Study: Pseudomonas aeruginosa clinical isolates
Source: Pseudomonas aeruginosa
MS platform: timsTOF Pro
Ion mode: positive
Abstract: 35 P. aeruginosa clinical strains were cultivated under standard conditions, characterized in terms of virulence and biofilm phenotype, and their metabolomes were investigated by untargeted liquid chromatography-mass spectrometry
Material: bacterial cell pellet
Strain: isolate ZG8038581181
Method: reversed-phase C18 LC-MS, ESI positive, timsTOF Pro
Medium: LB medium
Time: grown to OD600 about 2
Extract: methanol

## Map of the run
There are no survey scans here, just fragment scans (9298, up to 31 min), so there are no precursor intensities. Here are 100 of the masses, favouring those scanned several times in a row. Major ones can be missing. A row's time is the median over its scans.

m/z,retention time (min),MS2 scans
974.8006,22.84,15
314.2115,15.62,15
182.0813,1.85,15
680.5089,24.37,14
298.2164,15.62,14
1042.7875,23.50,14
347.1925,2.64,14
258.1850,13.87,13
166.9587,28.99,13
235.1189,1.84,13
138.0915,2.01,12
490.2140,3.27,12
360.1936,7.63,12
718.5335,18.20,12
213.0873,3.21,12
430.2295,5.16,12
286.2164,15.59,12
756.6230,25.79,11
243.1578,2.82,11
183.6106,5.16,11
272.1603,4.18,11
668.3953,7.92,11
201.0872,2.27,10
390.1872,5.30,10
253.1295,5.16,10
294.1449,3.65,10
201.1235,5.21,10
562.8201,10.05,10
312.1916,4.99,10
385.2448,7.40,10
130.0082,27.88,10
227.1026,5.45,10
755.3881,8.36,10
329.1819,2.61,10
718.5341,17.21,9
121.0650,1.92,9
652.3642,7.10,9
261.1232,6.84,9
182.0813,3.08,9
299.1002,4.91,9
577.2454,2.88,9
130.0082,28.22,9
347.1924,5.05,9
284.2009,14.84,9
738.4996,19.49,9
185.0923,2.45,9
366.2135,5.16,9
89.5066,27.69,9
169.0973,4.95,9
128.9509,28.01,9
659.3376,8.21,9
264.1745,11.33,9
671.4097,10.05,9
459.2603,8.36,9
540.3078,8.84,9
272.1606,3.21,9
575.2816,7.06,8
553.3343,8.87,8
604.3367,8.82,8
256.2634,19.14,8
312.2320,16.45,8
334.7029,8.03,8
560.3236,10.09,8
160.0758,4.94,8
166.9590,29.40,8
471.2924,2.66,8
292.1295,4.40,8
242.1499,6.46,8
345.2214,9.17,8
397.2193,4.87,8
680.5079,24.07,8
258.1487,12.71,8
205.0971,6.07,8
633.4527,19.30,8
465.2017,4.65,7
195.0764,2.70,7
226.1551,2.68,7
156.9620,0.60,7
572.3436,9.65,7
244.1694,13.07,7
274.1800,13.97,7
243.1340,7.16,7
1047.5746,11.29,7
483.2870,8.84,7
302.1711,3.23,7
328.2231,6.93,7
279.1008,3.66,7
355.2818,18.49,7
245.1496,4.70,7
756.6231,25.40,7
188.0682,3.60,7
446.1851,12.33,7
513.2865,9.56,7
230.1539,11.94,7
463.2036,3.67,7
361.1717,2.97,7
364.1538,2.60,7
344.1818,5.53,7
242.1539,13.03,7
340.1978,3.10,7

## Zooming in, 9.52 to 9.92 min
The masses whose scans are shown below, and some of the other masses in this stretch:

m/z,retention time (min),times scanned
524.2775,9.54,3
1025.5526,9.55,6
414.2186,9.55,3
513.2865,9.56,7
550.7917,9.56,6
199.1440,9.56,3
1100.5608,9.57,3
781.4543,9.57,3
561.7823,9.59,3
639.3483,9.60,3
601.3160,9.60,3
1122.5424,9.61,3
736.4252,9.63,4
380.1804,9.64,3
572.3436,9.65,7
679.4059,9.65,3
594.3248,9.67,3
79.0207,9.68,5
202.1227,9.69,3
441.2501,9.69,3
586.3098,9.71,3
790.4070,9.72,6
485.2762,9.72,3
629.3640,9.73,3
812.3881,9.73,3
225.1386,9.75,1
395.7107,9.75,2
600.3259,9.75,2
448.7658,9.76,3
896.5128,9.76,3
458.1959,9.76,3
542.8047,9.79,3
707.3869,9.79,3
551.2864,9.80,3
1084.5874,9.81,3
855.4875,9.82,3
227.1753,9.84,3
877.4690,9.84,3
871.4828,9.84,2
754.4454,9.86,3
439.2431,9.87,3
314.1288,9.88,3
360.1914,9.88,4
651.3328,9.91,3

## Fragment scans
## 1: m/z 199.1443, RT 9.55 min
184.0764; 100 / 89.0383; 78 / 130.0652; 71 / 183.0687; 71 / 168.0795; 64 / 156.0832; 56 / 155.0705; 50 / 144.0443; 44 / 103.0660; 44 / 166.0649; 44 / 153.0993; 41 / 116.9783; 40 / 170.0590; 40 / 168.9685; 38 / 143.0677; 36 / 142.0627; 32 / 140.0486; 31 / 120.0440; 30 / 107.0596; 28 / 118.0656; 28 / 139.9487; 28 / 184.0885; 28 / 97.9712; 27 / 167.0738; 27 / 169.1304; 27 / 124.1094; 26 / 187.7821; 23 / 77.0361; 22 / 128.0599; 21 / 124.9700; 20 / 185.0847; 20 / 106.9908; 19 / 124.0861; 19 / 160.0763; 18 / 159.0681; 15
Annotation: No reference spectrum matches. No confident formula.

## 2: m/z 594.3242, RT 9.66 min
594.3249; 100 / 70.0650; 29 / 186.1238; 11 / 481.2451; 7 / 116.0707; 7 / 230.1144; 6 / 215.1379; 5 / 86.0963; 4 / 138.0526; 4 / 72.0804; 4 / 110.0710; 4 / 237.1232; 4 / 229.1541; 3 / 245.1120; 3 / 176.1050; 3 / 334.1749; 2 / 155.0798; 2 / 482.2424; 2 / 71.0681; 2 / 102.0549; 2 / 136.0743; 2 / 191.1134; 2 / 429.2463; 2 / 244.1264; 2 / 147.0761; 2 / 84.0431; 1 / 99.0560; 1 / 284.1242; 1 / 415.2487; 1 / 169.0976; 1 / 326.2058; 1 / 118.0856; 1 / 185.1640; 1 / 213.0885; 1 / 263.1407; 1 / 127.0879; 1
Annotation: Tentative composition C30H45N5NaO6+. This ion alone may not settle the call.
Peak formulas, by exact mass: 70.0650: C4H8N+; 72.0804: C4H10N+; 86.0963: C5H12N+; 99.0560: C4H7N2O+; 102.0549: C4H8NO2+; 110.0710: C5H8N3+; 116.0707: C5H10NO2+; 118.0856: C5H12NO2+; 138.0526: C5H9NNaO2+; 147.0761: C5H11N2O3+; 155.0798: C5H12N2NaO2+; 169.0976: C8H13N2O2+; 176.1050: C9H15NNaO+; 186.1238: C8H16N3O2+; 191.1134: C6H15N4O3+; 213.0885: C12H14NaO2+; 229.1541: C11H21N2O3+; 237.1232: C12H17N2O3+; 263.1407: C17H20NaO+; 284.1242: C12H18N3O5+; 326.2058: C14H29N3NaO4+; 429.2463: C21H34N4NaO4+ loss of C9H11NO2; 594.3249: C30H45N5NaO6+ precursor

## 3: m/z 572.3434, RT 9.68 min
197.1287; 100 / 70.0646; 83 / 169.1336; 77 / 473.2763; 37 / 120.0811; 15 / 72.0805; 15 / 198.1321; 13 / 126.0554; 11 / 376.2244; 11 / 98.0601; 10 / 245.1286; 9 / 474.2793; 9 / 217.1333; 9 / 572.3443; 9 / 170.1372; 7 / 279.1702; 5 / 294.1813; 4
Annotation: [M+H]+ of C30H45N5O6; a weak lead is CC(C)CC(NC(=O)C(Cc1ccccc1)NC(=O)C1CCCN1C(=O)C1CCCN1C(=O)C(N)C(C)C)C(=O)O or something close to it. Likely class: Polypeptides.
Peak formulas, by exact mass: 70.0646: C4H8N+; 72.0805: C4H10N+; 98.0601: C5H8NO+; 120.0811: C8H10N+; 126.0554: C6H8NO2+; 169.1336: C9H17N2O+; 197.1287: C10H17N2O2+; 217.1333: C13H17N2O+; 245.1286: C14H17N2O2+; 279.1702: C15H23N2O3+; 294.1813: C15H24N3O3+; 376.2244: C20H30N3O4+ loss of C10H16N2O2; 473.2763: C25H37N4O5+ loss of C5H9NO; 572.3443: C30H46N5O6+ precursor

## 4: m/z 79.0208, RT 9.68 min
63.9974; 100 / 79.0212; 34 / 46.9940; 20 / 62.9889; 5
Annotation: Likely Dimethyl sulfoxide, C[S+](C)[O-] (C2H6OS, [M+H]+).
Possible structures for C2H6OS [M+H]+ (probability): Dimethyl sulfoxide, C[S+](C)[O-], p=0.78; something else, p=0.22

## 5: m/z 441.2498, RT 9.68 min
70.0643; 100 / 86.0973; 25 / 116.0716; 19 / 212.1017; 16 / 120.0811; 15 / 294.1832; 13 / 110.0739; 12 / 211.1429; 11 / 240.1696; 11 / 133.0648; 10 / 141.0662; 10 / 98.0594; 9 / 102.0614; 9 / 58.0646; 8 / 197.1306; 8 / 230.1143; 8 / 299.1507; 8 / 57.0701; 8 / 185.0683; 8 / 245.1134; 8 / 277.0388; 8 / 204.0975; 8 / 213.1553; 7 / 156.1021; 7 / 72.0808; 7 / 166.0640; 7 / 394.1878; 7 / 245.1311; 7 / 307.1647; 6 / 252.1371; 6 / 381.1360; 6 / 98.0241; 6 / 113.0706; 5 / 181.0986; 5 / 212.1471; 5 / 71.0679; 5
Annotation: Tentative composition C24H33N4O4+. A better scan would help confirm this.
Peak formulas, by exact mass: 57.0701: C4H9+; 58.0646: C3H8N+; 70.0643: C4H8N+; 72.0808: C4H10N+; 86.0973: C5H12N+; 98.0241: C4H4NO2+; 98.0594: C5H8NO+; 113.0706: C5H9N2O+; 116.0716: C5H10NO2+; 120.0811: C8H10N+; 133.0648: C9H9O+; 141.0662: C6H9N2O2+; 156.1021: C8H14NO2+; 204.0975: C7H14N3O4+; 230.1143: C9H16N3O4+; 299.1507: C16H19N4O2+ loss of C8H14O2; 307.1647: C16H23N2O4+ loss of C8H10N2

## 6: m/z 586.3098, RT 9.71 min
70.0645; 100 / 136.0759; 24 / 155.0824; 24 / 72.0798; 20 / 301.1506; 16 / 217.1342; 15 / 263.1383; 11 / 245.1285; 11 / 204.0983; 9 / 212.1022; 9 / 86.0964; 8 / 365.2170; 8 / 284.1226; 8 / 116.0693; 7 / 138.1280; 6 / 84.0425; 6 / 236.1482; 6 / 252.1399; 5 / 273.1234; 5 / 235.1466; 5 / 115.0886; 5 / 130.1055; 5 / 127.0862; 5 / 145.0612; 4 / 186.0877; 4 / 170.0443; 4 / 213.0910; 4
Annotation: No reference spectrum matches. No confident formula. By mass alone: 138.1280 C9H16N+, 136.0759 C8H10NO+, 86.0964 C5H12N+, 70.0645 C4H8N+. Possible markers: 136.0759 (tyrosine immonium), 70.0645 (proline immonium).

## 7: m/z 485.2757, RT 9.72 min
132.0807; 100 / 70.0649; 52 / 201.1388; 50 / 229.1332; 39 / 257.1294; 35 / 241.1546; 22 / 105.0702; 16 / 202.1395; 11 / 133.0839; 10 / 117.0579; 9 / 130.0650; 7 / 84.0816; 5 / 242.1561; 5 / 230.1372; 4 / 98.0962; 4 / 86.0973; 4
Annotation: Ion C26H37N4O5+, likely [M+H]+ of C26H36N4O5; structure open. Likely class: Carboxylic acids and derivatives.
Peak formulas, by exact mass: 70.0649: C4H8N+; 84.0816: C5H10N+; 86.0973: C5H12N+; 98.0962: C6H12N+; 105.0702: C8H9+; 130.0650: C9H8N+; 132.0807: C9H10N+; 201.1388: C13H17N2+; 229.1332: C14H17N2O+; 241.1546: C12H21N2O3+; 257.1294: C15H17N2O2+

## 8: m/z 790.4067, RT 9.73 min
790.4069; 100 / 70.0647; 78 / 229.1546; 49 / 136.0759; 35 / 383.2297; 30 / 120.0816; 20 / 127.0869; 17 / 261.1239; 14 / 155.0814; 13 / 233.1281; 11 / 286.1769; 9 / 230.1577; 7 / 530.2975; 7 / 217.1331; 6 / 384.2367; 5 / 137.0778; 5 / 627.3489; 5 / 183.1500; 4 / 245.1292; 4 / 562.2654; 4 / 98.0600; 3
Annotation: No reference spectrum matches. No confident formula. By mass alone: 155.0814 C7H11N2O2+, 136.0759 C8H10NO+, 127.0869 C6H11N2O+, 70.0647 C4H8N+. Possible markers: 136.0759 (tyrosine immonium), 70.0647 (proline immonium).

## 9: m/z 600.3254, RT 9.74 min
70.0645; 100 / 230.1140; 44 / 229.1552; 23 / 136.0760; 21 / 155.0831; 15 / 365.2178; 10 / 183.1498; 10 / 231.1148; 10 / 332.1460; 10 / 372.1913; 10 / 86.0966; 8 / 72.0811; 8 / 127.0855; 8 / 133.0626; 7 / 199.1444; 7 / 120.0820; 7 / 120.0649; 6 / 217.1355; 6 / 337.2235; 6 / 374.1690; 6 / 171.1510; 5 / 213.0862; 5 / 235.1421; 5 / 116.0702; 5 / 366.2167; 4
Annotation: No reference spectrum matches. No confident formula. By mass alone: 136.0760 C8H10NO+, 86.0966 C5H12N+, 72.0811 C4H10N+, 70.0645 C4H8N+. Possible markers: 136.0760 (tyrosine immonium), 70.0645 (proline immonium).

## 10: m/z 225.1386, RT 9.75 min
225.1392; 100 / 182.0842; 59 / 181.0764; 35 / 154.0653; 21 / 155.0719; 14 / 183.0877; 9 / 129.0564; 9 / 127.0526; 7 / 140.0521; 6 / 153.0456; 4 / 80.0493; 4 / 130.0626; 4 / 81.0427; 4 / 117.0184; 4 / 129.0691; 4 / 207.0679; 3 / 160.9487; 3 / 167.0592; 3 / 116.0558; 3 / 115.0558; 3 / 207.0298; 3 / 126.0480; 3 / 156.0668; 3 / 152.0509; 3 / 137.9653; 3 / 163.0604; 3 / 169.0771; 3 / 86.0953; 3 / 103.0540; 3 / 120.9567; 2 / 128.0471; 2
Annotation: Ion C15H17N2+, likely [M+H]+ of C15H16N2; structure open. A better scan would help confirm this.
Peak formulas, by exact mass: 80.0493: C5H6N+ loss of C10H11N; 103.0540: C8H7+ loss of C7H10N2; 129.0564: C9H7N+•; 129.0691: C10H9+ loss of C5H8N2; 154.0653: C11H8N+ loss of C4H9N; 169.0771: C11H9N2+ loss of C4H8; 181.0764: C12H9N2+ loss of C3H8; 182.0842: C12H10N2+•; 225.1392: C15H17N2+ precursor

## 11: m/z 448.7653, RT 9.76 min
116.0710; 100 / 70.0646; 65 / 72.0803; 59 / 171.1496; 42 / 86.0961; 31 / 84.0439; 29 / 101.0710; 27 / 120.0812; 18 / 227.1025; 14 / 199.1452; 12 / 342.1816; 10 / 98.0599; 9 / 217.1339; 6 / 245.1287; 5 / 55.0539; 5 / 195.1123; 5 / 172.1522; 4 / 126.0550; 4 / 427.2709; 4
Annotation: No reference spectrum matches. No confident formula. By mass alone: 171.1496 C9H19N2O+, 120.0812 C8H10N+, 116.0710 C5H10NO2+, 101.0710 C4H9N2O+, 98.0599 C5H8NO+, 86.0961 C5H12N+, 84.0439 C4H6NO+, 72.0803 C4H10N+, 70.0646 C4H8N+. Possible markers: 120.0812 (phenylalanine immonium), 86.0961 (leucine or isoleucine immonium), 84.0439 (glutamate or glutamine fragment).

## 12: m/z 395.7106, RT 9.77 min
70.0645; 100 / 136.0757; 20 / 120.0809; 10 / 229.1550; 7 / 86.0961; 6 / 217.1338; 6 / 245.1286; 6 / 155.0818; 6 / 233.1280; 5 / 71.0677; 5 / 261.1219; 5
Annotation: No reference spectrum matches. No confident formula. By mass alone: 155.0818 C7H11N2O2+, 136.0757 C8H10NO+, 120.0809 C8H10N+, 86.0961 C5H12N+, 70.0645 C4H8N+. Possible markers: 136.0757 (tyrosine immonium), 70.0645 (proline immonium).

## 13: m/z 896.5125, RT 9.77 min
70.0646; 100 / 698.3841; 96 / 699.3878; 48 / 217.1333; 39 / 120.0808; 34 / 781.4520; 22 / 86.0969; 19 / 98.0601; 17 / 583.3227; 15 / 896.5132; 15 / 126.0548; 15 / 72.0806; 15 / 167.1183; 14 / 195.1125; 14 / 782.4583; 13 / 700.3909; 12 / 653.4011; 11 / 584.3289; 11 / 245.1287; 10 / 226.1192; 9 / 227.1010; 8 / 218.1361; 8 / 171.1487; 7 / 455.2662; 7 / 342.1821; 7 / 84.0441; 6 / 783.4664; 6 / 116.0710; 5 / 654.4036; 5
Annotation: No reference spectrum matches. No confident formula. By mass alone: 167.1183 C9H15N2O+, 126.0548 C6H8NO2+, 120.0808 C8H10N+, 116.0710 C5H10NO2+, 98.0601 C5H8NO+, 86.0969 C5H12N+, 84.0441 C4H6NO+, 72.0806 C4H10N+, 70.0646 C4H8N+. Possible markers: 120.0808 (phenylalanine immonium), 86.0969 (leucine or isoleucine immonium), 70.0646 (proline immonium).

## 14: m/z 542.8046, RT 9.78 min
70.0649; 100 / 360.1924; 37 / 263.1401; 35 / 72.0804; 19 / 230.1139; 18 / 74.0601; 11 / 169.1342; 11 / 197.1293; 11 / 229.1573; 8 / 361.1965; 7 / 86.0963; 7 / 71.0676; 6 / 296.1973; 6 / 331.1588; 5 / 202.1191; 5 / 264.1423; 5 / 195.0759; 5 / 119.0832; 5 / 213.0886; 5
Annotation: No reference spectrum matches. No confident formula. By mass alone: 169.1342 C9H17N2O+, 86.0963 C5H12N+, 74.0601 C3H8NO+, 72.0804 C4H10N+, 70.0649 C4H8N+. Possible markers: 70.0649 (proline immonium).

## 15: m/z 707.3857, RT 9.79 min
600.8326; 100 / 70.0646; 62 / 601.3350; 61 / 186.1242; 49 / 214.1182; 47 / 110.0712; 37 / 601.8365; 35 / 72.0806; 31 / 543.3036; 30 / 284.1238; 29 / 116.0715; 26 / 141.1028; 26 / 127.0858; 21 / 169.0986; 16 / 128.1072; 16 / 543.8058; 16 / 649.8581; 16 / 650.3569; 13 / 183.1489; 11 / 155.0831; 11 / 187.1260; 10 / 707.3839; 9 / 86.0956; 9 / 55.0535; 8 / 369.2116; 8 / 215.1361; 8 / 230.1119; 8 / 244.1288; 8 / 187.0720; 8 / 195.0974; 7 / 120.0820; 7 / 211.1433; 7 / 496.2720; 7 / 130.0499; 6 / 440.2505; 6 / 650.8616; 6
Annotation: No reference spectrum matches. No confident formula. By mass alone: 141.1028 C7H13N2O+, 130.0499 C5H8NO3+, 128.1072 C7H14NO+, 110.0712 C5H8N3+, 72.0806 C4H10N+, 70.0646 C4H8N+. Possible markers: 110.0712 (histidine immonium), 70.0646 (proline immonium).

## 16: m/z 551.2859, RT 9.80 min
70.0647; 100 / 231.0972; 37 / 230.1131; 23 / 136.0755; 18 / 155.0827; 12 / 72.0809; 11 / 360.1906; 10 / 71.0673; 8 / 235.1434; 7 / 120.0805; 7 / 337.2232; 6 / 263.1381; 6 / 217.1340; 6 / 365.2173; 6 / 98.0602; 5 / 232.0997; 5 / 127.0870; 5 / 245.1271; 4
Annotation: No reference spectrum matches. No confident formula. By mass alone: 136.0755 C8H10NO+, 127.0870 C6H11N2O+, 120.0805 C8H10N+, 98.0602 C5H8NO+, 72.0809 C4H10N+, 70.0647 C4H8N+. Possible markers: 136.0755 (tyrosine immonium), 70.0647 (proline immonium).

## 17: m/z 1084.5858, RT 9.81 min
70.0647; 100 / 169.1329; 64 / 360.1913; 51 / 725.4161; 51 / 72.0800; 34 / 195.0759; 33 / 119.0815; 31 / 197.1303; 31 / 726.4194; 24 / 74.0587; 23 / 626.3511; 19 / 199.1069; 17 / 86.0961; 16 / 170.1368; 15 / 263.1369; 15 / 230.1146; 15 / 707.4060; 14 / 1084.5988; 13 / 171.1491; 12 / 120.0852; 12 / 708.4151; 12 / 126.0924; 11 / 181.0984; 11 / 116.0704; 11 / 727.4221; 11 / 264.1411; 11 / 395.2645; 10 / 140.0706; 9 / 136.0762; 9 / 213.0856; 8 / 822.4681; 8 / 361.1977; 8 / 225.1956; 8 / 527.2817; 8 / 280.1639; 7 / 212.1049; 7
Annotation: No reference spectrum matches. No confident formula. By mass alone: 140.0706 C7H10NO2+, 136.0762 C8H10NO+, 119.0815 C4H11N2O2+, 116.0704 C5H10NO2+, 86.0961 C5H12N+, 70.0647 C4H8N+. Possible markers: 86.0961 (leucine or isoleucine immonium), 70.0647 (proline immonium).

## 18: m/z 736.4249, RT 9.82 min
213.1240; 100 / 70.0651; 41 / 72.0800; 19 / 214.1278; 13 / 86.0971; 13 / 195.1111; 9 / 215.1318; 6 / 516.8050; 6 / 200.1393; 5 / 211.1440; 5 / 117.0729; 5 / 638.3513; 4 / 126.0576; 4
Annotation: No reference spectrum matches. No confident formula. By mass alone: 86.0971 C5H12N+, 70.0651 C4H8N+. Possible markers: 70.0651 (proline immonium).

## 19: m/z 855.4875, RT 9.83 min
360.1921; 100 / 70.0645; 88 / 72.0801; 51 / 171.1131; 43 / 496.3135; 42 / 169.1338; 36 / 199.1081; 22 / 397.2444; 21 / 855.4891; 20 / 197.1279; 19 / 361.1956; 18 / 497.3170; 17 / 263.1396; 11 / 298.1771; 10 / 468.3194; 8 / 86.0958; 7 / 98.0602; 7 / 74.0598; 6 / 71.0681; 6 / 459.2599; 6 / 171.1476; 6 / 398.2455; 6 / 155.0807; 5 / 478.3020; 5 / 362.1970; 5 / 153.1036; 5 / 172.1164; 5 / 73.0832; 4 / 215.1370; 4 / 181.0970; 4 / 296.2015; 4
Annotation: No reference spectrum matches. No confident formula. By mass alone: 171.1131 C8H15N2O2+, 169.1338 C9H17N2O+, 98.0602 C5H8NO+, 74.0598 C3H8NO+, 72.0801 C4H10N+, 70.0645 C4H8N+. Possible markers: 70.0645 (proline immonium).

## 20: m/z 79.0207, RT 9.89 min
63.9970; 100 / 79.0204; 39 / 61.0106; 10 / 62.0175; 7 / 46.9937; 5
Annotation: Likely Dimethyl sulfoxide, C[S+](C)[O-] (C2H6OS, [M+H]+).
Peak formulas, by exact mass: 61.0106: C2H5S+ loss of H2O; 79.0204: C2H7OS+ precursor
Possible structures for C2H6OS [M+H]+ (probability): Dimethyl sulfoxide, C[S+](C)[O-], p=0.78; something else, p=0.22

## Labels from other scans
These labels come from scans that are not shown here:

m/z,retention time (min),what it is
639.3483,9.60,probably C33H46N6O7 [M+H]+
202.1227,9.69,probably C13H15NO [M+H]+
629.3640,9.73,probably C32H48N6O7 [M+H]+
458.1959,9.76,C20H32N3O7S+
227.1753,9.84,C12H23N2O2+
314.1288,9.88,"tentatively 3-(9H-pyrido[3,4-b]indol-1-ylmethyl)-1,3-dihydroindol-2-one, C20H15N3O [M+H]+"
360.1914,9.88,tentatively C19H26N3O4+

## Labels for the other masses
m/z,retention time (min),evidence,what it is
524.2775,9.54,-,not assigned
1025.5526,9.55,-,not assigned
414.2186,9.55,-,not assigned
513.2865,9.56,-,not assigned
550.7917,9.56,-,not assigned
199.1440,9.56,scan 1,not assigned
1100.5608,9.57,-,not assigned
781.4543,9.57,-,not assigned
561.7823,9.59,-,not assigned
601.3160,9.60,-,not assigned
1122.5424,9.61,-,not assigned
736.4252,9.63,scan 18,not assigned
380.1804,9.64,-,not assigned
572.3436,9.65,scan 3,"tentatively CC(C)CC(NC(=O)C(Cc1ccccc1)NC(=O)C1CCCN1C(=O)C1CCCN1C(=O)C(N)C(C)C)C(=O)O or an isomer, C30H45N5O6 [M+H]+"
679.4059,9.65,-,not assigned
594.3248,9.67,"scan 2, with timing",probably [M+Na]+ of the molecule that gives 572.3436 (C30H45N5O6)
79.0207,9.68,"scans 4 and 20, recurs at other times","likely Dimethyl sulfoxide, C2H6OS [M+H]+, usually a lab contaminant (perhaps background, or a peak's tail)"
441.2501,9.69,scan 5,tentatively C24H33N4O4+
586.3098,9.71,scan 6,not assigned
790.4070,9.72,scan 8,not assigned
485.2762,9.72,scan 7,probably C26H36N4O5 [M+H]+
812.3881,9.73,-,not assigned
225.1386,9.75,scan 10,probably C15H16N2 [M+H]+
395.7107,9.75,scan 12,not assigned
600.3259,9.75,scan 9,not assigned
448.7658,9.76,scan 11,not assigned
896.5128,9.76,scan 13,not assigned
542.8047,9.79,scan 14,not assigned
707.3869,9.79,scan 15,not assigned
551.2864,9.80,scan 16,not assigned
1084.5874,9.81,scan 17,not assigned
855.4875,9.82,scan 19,not assigned
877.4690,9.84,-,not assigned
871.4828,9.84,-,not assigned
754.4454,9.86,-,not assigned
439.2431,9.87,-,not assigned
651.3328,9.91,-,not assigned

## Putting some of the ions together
- At 9.65 min, 2 masses probably come from one molecule, tentatively CC(C)CC(NC(=O)C(Cc1ccccc1)NC(=O)C1CCCN1C(=O)C1CCCN1C(=O)C(N)C(C)C)C(=O)O or an isomer (C30H45N5O6): 572.3436 [M+H]+ and 594.3248 [M+Na]+.